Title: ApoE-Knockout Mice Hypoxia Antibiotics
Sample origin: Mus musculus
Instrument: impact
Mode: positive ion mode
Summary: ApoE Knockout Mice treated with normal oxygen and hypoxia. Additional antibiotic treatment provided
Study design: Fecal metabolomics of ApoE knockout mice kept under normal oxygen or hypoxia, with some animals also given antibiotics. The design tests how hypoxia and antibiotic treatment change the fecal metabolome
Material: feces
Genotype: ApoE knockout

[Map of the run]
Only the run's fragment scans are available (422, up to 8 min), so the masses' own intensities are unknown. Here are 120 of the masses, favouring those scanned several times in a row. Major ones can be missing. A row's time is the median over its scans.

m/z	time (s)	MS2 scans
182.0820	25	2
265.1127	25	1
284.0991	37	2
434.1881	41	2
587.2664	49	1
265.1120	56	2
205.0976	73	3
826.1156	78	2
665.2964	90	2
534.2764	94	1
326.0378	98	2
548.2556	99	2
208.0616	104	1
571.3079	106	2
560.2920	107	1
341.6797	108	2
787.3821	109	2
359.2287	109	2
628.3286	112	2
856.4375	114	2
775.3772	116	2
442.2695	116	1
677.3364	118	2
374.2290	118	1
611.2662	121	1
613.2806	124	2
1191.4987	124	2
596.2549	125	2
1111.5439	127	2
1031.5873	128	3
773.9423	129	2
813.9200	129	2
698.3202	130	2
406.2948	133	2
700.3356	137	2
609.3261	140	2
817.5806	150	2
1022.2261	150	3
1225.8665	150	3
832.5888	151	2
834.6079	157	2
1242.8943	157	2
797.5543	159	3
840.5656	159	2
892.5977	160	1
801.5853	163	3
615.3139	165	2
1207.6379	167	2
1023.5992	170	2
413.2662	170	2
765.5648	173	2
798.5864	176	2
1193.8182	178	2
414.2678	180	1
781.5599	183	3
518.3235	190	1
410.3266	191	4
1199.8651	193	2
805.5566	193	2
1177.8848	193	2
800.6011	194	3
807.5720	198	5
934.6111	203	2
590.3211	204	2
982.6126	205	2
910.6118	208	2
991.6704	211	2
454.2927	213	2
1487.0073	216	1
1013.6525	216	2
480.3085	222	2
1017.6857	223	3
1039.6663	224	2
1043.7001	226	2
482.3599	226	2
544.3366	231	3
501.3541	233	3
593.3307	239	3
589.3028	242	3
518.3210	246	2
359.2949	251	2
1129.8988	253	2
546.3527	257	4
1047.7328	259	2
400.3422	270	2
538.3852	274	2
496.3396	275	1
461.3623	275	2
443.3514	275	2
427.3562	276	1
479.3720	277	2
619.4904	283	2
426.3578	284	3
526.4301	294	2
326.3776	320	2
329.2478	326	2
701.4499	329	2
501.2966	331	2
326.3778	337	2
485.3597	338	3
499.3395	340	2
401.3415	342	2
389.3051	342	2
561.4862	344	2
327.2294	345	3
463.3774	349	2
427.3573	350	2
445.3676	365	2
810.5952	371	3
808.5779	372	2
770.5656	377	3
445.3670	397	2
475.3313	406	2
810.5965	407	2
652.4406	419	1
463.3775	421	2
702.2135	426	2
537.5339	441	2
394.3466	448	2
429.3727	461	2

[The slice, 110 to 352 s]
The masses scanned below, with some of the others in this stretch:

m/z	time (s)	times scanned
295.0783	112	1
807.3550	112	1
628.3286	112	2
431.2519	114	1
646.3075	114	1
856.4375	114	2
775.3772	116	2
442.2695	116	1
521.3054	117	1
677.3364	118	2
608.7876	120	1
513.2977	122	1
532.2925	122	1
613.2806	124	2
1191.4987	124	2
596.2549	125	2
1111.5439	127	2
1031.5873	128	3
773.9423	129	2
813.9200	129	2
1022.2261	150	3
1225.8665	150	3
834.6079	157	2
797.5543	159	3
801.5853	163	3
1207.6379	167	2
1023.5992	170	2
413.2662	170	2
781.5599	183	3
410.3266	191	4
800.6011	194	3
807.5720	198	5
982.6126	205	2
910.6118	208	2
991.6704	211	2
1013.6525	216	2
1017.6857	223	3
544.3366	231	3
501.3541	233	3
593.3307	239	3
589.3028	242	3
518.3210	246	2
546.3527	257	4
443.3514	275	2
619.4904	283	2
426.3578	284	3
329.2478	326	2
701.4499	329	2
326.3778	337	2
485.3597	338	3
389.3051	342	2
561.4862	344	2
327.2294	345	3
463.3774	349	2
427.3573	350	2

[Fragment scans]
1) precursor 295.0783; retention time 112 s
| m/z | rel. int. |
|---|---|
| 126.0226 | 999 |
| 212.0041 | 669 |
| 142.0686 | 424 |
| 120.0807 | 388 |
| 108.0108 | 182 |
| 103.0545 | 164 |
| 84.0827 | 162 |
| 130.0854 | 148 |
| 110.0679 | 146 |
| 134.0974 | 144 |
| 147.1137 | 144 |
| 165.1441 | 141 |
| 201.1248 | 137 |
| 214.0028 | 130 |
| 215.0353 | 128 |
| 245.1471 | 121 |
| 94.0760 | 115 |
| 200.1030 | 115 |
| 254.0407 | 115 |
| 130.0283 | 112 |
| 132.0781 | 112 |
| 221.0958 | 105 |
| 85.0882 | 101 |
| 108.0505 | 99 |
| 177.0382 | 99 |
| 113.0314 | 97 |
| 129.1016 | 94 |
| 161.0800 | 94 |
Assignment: Ion C10H19N2O4S2+, likely [M+H]+ of C10H18N2O4S2; structure open. This scan alone may not settle the call. (p = 0.75).
Ranked candidates for C10H18N2O4S2 [M+H]+: CCC(C)C1=NC(C(=O)NCCS(=O)(=O)O)CS1 0.34; something else 0.66
Peak assignments: 103.0545 C8H7+; 108.0108 C2H6NO2S+ loss of C8H13NO2S; 120.0807 C8H10N+; 126.0226 C2H8NO3S+ loss of C8H11NOS; 129.1016 C6H13N2O+ loss of C4H6O3S2; 134.0974 C9H12N+; 142.0686 C7H12NS+ loss of C3H7NO4S; 147.1137 C6H15N2O2+ loss of C4H4O2S2; 201.1248 C9H17N2O3+ loss of CH2OS2; 212.0041 C5H10NO4S2+ loss of C5H9N; 221.0958 C8H17N2O3S+ loss of C2H2OS

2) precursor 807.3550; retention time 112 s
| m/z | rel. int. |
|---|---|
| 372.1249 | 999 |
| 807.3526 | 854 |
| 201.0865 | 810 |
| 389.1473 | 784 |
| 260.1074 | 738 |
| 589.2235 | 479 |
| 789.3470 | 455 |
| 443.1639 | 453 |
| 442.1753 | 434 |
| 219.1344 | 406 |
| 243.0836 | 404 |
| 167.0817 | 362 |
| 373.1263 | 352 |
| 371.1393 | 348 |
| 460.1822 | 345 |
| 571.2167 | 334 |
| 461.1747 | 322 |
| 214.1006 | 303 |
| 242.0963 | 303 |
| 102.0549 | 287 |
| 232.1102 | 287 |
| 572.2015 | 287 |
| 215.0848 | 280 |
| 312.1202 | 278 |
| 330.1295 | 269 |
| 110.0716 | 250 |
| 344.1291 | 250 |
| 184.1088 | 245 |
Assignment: Mass differences fit H2O to 789.3470. By mass alone: 102.0549 C4H8NO2+.

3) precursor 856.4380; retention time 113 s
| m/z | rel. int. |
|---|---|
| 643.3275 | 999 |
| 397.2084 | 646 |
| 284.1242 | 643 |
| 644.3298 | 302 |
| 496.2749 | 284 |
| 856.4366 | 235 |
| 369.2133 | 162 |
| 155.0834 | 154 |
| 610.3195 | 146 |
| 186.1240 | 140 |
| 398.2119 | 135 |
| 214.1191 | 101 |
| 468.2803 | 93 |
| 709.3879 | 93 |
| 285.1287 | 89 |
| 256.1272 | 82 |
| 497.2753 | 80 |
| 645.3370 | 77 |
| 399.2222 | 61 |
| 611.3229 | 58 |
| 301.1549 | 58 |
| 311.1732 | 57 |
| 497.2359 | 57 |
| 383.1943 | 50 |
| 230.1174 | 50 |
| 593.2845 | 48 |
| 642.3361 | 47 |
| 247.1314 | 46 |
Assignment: Ion C37H62N9O14+, likely [M+H]+ of C37H61N9O14; structure open. (p = 0.84). Likely class: Carboxylic acids and derivatives.
Ranked candidates for C37H61N9O14 [M+H]+: CCC(C)C(NC(=O)C(CCC(=O)O)NC(=O)CNC(=O)C1CCCN1C(=O)C(NC(=O)C(N)CC(N)=O)C(C)C)C(=O)NC(C(=O)NC(CCC(=O)O)C(=O)O)C(C)C (in silico) 0.07; CC(C)CC(NC(=O)C(CCC(=O)O)NC(=O)CNC(=O)C1CCCN1C(=O)C(NC(=O)C(N)CC(N)=O)C(C)C)C(=O)NC(C(=O)NC(CCC(=O)O)C(=O)O)C(C)C (in silico) 0.04; something else 0.89
Peak assignments: 186.1240 C8H16N3O2+; 214.1191 C9H16N3O3+; 230.1174 C14H16NO2+; 247.1314 C11H15N6O+; 301.1549 C17H21N2O3+; 856.4366 C37H62N9O14+ (precursor)

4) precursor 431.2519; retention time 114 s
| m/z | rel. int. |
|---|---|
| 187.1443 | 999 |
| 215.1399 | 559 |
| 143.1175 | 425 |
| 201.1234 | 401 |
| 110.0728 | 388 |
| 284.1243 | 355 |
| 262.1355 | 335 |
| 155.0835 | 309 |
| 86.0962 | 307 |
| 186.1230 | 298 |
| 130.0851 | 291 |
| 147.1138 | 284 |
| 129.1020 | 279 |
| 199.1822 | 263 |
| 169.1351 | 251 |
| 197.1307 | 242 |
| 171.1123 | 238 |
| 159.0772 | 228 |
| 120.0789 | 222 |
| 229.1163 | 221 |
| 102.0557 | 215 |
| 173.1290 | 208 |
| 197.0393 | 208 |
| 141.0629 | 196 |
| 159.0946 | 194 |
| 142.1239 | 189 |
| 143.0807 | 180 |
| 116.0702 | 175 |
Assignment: By mass alone: 142.1239 C8H16NO+, 116.0702 C5H10NO2+, 102.0557 C4H8NO2+, 86.0962 C5H12N+. Possible markers: 86.0962 (leucine or isoleucine immonium).

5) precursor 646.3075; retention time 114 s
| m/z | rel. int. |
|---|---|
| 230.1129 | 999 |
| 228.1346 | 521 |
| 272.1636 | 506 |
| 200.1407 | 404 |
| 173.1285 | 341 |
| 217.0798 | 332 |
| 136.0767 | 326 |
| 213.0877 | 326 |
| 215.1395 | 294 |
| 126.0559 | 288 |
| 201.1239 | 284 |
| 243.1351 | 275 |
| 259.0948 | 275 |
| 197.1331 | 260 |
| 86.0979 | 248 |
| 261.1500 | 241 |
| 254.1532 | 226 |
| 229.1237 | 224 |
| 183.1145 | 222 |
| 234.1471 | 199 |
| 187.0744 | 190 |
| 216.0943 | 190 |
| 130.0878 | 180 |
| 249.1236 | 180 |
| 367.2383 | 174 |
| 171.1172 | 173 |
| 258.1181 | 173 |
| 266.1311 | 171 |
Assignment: By mass alone: 171.1172 C13H15+, 136.0767 C8H10NO+, 126.0559 C6H8NO2+. Possible markers: 136.0767 (tyrosine immonium).

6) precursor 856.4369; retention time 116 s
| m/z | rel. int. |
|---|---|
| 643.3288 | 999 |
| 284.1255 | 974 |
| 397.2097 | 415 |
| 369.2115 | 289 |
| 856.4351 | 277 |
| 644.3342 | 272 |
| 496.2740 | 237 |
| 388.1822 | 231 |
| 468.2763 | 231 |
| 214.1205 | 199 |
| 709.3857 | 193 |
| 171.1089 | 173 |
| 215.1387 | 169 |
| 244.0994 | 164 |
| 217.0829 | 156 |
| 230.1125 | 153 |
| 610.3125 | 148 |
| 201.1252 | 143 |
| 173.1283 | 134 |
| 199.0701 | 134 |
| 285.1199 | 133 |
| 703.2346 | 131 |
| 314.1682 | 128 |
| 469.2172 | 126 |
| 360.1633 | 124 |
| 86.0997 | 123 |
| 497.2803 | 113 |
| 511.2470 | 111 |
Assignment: Ion C37H62N9O14+, likely [M+H]+ of C37H61N9O14; structure open. This scan alone may not settle the call. (p = 0.75).
Peak assignments: 173.1283 C8H17N2O2+; 201.1252 C12H15N3+•; 215.1387 C10H19N2O3+; 856.4351 C37H62N9O14+ (precursor)

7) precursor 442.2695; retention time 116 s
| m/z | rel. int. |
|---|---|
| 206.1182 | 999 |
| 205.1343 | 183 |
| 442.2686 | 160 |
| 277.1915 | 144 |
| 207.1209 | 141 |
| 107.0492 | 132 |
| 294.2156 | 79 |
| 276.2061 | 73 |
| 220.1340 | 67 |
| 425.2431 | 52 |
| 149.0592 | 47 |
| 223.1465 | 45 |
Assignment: Ion C25H36N3O4+, likely [M+H]+ of C25H35N3O4; structure open. (p = 0.86). Likely class: Phenols.
Ranked candidates for C25H35N3O4 [M+H]+: NCCCCN(CCCNC(=O)CCc1ccc(O)cc1)C(=O)CCc1ccc(O)cc1 (in silico) 0.11; O=C(CCc1ccc(O)cc1)NCCCCNCCCNC(=O)CCc1ccc(O)cc1 (in silico) 0.05; something else 0.84
Peak assignments: 107.0492 C7H7O+; 149.0592 C9H9O2+; 205.1343 C12H17N2O+; 206.1182 C12H16NO2+; 220.1340 C13H18NO2+; 276.2061 C16H26N3O+ loss of C9H10O3; 277.1915 C16H25N2O2+ loss of C9H11NO2; 425.2431 C25H33N2O4+ loss of NH3; 442.2686 C25H36N3O4+ (precursor)

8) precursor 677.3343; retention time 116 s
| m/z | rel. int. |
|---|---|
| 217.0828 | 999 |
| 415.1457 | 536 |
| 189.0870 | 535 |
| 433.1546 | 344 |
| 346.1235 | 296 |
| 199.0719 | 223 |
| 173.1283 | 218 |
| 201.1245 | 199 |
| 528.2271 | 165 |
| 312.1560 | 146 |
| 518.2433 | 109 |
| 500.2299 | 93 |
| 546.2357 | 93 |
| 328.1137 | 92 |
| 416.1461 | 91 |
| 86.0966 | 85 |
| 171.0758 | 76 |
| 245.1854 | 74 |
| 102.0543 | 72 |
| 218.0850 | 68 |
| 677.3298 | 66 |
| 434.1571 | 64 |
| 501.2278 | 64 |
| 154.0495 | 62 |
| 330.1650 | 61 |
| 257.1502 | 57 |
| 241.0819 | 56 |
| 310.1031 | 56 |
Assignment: Ion C28H49N6O13+, likely [M+H]+ of C28H48N6O13; structure open. (p = 0.96).
Peak assignments: 86.0966 C5H12N+; 102.0543 C4H8NO2+; 154.0495 C7H8NO3+; 173.1283 C8H17N2O2+; 189.0870 C7H13N2O4+; 201.1245 C9H17N2O3+; 241.0819 C10H13N2O5+; 245.1854 C12H25N2O3+; 310.1031 C13H16N3O6+; 312.1560 C14H22N3O5+; 501.2278 C19H37N2O13+ loss of C9H12N4; 528.2271 C19H36N4O13+•; 677.3298 C28H49N6O13+ (precursor)

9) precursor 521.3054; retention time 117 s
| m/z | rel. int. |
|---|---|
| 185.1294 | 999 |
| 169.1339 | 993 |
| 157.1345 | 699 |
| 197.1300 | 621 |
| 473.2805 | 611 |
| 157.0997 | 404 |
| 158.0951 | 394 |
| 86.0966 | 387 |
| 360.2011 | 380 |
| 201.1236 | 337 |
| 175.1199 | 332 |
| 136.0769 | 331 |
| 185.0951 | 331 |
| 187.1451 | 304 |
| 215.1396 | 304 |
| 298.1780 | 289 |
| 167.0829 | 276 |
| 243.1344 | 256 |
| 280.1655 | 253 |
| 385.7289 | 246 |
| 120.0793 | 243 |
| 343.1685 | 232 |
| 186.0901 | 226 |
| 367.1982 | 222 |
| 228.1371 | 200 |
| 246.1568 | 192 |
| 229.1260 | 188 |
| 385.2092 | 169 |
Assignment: By mass alone: 157.1345 C8H17N2O+, 136.0769 C8H10NO+, 86.0966 C5H12N+. Possible markers: 136.0769 (tyrosine immonium), 86.0966 (leucine or isoleucine immonium).

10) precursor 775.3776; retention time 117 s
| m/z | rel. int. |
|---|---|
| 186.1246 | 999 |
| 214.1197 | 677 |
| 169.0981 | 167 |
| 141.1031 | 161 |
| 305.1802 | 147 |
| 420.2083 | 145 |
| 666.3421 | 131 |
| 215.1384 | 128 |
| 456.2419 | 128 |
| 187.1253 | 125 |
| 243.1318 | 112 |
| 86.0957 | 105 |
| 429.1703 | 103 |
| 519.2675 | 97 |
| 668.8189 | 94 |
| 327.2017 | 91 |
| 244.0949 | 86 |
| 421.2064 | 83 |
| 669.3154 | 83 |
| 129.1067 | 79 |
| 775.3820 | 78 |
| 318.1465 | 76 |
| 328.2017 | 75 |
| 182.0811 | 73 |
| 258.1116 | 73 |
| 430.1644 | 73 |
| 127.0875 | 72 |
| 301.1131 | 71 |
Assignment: By mass alone: 141.1031 C7H13N2O+, 127.0875 C6H11N2O+, 86.0957 C5H12N+.

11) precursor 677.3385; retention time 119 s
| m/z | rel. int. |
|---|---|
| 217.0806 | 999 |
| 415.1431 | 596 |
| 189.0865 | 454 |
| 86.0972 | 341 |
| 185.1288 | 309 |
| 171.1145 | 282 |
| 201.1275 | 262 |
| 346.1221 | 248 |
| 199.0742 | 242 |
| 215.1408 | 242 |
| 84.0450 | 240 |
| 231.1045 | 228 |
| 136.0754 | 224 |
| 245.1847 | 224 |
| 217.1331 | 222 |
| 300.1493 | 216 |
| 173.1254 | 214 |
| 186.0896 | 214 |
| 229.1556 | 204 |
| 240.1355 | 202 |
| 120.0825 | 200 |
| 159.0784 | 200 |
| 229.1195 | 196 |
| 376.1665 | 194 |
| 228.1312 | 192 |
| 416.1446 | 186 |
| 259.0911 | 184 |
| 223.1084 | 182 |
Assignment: Ion C28H49N6O13+, likely [M+H]+ of C28H48N6O13; structure open. This scan alone may not settle the call. (p = 0.87).
Peak assignments: 84.0450 C4H6NO+; 86.0972 C5H12N+; 136.0754 C8H10NO+; 159.0784 C9H9N3+•; 185.1288 C9H17N2O2+; 189.0865 C7H13N2O4+; 201.1275 C14H17O+; 215.1408 C10H19N2O3+; 217.0806 C6H11N5O4+•; 217.1331 C13H17N2O+; 223.1084 C11H15N2O3+; 228.1312 C5H18N5O5+; 229.1556 C11H21N2O3+; 240.1355 C11H18N3O3+; 300.1493 C20H18N3+; 376.1665 C10H26N5O10+

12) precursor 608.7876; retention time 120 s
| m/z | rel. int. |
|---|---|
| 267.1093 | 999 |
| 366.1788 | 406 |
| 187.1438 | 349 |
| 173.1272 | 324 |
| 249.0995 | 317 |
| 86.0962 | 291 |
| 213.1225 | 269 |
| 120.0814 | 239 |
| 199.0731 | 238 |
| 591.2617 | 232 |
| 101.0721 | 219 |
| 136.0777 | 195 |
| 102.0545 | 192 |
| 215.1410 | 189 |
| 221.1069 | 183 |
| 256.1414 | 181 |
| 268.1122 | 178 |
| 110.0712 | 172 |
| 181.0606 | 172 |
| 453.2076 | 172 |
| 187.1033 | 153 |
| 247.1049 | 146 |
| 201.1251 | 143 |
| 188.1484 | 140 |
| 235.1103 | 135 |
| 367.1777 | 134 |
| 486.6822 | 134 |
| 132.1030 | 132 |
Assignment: By mass alone: 132.1030 C6H14NO2+, 120.0814 C8H10N+, 102.0545 C4H8NO2+, 101.0721 C4H9N2O+, 86.0962 C5H12N+. Possible markers: 120.0814 (phenylalanine immonium), 86.0962 (leucine or isoleucine immonium).

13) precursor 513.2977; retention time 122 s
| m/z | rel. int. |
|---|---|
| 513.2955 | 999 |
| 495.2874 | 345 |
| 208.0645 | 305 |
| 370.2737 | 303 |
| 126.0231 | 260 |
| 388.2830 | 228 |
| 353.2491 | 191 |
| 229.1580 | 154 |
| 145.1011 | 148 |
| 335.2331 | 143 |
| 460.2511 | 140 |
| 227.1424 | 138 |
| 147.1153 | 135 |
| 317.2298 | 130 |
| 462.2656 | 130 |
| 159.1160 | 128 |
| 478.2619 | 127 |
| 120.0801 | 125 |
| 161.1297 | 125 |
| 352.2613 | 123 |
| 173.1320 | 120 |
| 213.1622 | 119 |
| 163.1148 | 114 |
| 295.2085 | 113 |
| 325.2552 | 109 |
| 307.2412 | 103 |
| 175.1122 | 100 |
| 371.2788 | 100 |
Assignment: Mass differences fit H2O to 495.2874, H2O + NH3 to 478.2619. By mass alone: 145.1011 C11H13+.

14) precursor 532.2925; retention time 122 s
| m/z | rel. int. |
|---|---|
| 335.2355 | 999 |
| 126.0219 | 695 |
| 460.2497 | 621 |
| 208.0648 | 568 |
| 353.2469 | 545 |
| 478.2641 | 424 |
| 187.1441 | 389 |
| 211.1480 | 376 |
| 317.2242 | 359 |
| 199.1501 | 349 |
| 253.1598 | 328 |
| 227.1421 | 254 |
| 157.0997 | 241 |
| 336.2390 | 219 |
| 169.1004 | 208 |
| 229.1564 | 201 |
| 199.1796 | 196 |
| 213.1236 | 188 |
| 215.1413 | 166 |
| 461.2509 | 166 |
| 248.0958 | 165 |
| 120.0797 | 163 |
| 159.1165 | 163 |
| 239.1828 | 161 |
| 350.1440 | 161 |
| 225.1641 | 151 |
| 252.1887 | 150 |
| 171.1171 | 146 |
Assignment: Ion C26H46NO8S+, likely [M+H]+ of C26H45NO8S; structure open. (p = 0.94). Likely class: Steroids and steroid derivatives.
Peak assignments: 126.0219 C2H8NO3S+; 159.1165 C12H15+; 169.1004 C13H13+; 171.1171 C13H15+; 208.0648 C7H14NO4S+; 211.1480 C16H19+; 225.1641 C17H21+; 227.1421 C16H19O+; 239.1828 C15H27S+; 248.0958 C10H18NO4S+; 252.1887 C19H24+•; 253.1598 C18H21O+; 335.2355 C24H31O+; 353.2469 C24H33O2+; 478.2641 C26H40NO5S+ loss of 3 H2O

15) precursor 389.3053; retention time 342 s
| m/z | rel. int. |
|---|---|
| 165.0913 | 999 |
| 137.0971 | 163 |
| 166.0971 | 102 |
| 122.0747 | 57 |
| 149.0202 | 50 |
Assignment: Ion C25H41O3+, likely [M+H]+ of C25H40O3; structure open. (p = 0.83). Likely class: Benzopyrans. This scan alone may not settle the call.
Ranked candidates for C25H40O3 [M+H]+: CC(=O)C(C)CCCC(C)CCCC1(C)CCc2c(C)c(O)c(C)c(C)c2O1 0.36; CCCCCCCCCCC1(C)CCc2c(C)c(OC(C)=O)c(C)c(C)c2O1 0.04; something else 0.60
Peak assignments: 137.0971 C9H13O+; 165.0913 C10H13O2+

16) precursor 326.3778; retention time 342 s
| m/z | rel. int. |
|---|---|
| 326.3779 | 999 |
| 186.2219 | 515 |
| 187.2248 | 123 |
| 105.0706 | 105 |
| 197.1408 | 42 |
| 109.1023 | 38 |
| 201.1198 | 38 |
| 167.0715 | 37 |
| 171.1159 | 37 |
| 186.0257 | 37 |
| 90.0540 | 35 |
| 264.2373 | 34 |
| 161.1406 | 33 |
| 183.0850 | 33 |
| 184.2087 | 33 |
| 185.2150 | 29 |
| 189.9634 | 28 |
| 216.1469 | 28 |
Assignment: Tentatively Didecyl-dimethylammonium, CCCCCCCCCC[N+](C)(C)CCCCCCCCCC or a related isomer (C22H48N, [M]+). (p = 0.52). Likely class: Organonitrogen compounds. This scan alone may not settle the call.
Peak assignments: 186.2219 C12H28N+ loss of C10H20; 326.3779 C22H48N+ (precursor)

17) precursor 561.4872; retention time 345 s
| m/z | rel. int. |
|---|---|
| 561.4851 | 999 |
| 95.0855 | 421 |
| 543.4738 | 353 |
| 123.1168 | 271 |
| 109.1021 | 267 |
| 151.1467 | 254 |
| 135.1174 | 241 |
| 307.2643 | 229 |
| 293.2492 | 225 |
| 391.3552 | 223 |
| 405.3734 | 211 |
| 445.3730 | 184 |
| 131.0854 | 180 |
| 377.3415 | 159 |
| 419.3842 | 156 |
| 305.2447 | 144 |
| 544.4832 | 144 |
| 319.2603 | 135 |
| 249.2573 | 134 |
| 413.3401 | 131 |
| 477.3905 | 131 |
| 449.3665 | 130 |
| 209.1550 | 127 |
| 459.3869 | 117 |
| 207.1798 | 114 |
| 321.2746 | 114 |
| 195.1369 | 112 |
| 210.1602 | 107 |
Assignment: Tentative composition C36H65O4+.

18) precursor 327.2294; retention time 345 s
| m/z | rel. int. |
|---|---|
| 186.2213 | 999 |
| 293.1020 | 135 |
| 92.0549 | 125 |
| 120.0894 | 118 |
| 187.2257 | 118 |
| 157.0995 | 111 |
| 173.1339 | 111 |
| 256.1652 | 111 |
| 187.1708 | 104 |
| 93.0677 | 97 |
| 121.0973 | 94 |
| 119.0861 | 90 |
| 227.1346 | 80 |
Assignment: Tentative composition C20H32NaO2+. This scan alone may not settle the call.

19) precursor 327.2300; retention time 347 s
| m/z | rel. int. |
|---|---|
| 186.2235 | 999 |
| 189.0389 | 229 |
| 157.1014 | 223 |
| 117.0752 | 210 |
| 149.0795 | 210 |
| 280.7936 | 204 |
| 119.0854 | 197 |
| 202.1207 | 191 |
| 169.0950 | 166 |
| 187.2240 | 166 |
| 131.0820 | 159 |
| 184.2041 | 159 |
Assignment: Tentative composition C20H32NaO2+. This scan alone may not settle the call.

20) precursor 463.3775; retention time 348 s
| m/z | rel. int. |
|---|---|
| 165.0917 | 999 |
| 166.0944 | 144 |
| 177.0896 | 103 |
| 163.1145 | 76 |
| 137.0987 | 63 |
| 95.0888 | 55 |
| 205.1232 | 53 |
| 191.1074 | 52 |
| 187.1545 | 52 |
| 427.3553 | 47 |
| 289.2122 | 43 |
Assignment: Ion C29H51O4+, likely [M+H]+ of C29H50O4; structure open. (p = 0.90). Likely class: Prenol lipids. This scan alone may not settle the call.
Ranked candidates for C29H50O4 [M+H]+: Cc1c(C)c2c(c(C)c1O)CCC(C)(CCCC(C)CCCC(C)(O)CCCC(C)(C)O)O2 0.08; Cc1c(C)c2c(c(C)c1O)CCC(C)(CCCC(C)CC(O)CC(C)CCCC(C)(C)O)O2 0.07; Cc1c(C)c2c(c(C)c1O)CC(OO)C(C)(CCCC(C)CCCC(C)CCCC(C)C)O2 0.06; Cc1c(C)c2c(c(C)c1O)CC(O)C(C)(CCCC(C)CCCC(C)CCCC(C)CO)O2 (in silico) 0.03; something else 0.76
Peak assignments: 165.0917 C10H13O2+; 191.1074 C12H15O2+; 205.1232 C13H17O2+; 427.3553 C29H47O2+ loss of 2 H2O

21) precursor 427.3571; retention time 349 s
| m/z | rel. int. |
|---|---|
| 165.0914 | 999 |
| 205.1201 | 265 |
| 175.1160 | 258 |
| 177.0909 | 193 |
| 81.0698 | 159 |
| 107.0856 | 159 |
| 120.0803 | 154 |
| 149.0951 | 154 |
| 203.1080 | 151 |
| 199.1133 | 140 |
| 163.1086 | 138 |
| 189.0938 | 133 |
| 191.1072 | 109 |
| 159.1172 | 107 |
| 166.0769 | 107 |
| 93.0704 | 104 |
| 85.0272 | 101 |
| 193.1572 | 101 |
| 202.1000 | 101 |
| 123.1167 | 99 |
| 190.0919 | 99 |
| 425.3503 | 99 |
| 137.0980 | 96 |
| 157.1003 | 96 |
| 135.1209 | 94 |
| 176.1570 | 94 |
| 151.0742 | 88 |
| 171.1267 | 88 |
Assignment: Appears at about the same time as scan 20, and the two masses fit one molecule, C29H50O4, as [M+H]+ there and [M+H-2H2O]+ here. Going by this scan only: By mass alone: 159.1172 C12H15+, 123.1167 C9H15+, 107.0856 C8H11+, 93.0704 C7H9+, 81.0698 C6H9+. Candidate ion formulas, none certain: C29H47O2+, score 0.49.

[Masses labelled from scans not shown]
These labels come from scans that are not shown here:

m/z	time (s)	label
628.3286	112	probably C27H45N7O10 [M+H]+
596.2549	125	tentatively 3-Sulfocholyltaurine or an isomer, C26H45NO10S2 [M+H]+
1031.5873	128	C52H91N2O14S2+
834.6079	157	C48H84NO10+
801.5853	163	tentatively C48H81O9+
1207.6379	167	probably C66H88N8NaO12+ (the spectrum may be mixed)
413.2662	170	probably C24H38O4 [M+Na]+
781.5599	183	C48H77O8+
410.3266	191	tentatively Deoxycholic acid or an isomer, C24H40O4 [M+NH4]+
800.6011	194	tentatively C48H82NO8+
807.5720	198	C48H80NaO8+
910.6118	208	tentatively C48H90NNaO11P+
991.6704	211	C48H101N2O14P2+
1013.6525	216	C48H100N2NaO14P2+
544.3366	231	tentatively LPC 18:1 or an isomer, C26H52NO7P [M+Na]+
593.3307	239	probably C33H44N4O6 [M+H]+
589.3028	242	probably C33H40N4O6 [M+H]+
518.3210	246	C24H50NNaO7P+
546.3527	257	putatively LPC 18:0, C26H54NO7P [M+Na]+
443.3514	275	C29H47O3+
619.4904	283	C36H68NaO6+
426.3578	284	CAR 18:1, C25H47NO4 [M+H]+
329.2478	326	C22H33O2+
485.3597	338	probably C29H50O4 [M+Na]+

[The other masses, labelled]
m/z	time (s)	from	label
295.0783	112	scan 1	probably C10H18N2O4S2 [M+H]+
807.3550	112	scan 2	unassigned
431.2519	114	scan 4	unassigned
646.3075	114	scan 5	unassigned
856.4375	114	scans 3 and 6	probably C37H61N9O14 [M+H]+
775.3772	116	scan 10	unassigned
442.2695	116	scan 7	probably C25H35N3O4 [M+H]+
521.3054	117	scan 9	unassigned
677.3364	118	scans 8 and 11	probably C28H48N6O13 [M+H]+
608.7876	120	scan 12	unassigned
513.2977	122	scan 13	unassigned
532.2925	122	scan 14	probably C26H45NO8S [M+H]+
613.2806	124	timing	probably [M+NH4]+ of the molecule that gives 596.2549 (tentatively 3-Sulfocholyltaurine or an isomer)
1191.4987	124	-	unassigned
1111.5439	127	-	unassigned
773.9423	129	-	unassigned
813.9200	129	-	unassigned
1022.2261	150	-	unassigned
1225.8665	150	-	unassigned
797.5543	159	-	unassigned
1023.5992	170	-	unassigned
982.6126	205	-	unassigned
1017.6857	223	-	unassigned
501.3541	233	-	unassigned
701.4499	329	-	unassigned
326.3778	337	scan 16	tentatively Didecyl-dimethylammonium or an isomer, C22H48N [M]+, usually a lab contaminant
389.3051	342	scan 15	probably C25H40O3 [M+H]+
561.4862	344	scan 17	tentatively C36H65O4+
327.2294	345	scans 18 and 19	tentatively C20H32NaO2+
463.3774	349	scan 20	probably C29H50O4 [M+H]+
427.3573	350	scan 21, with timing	probably [M+H-2H2O]+ of the molecule that gives 463.3774 (C29H50O4)

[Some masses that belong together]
- At 125 s, 2 masses probably come from one molecule, tentatively 3-Sulfocholyltaurine or an isomer (C26H45NO10S2): 596.2549 [M+H]+ and 613.2806 [M+NH4]+.
- At 349 s, 2 masses probably come from one molecule, C29H50O4: 463.3774 [M+H]+ and 427.3573 [M+H-2H2O]+.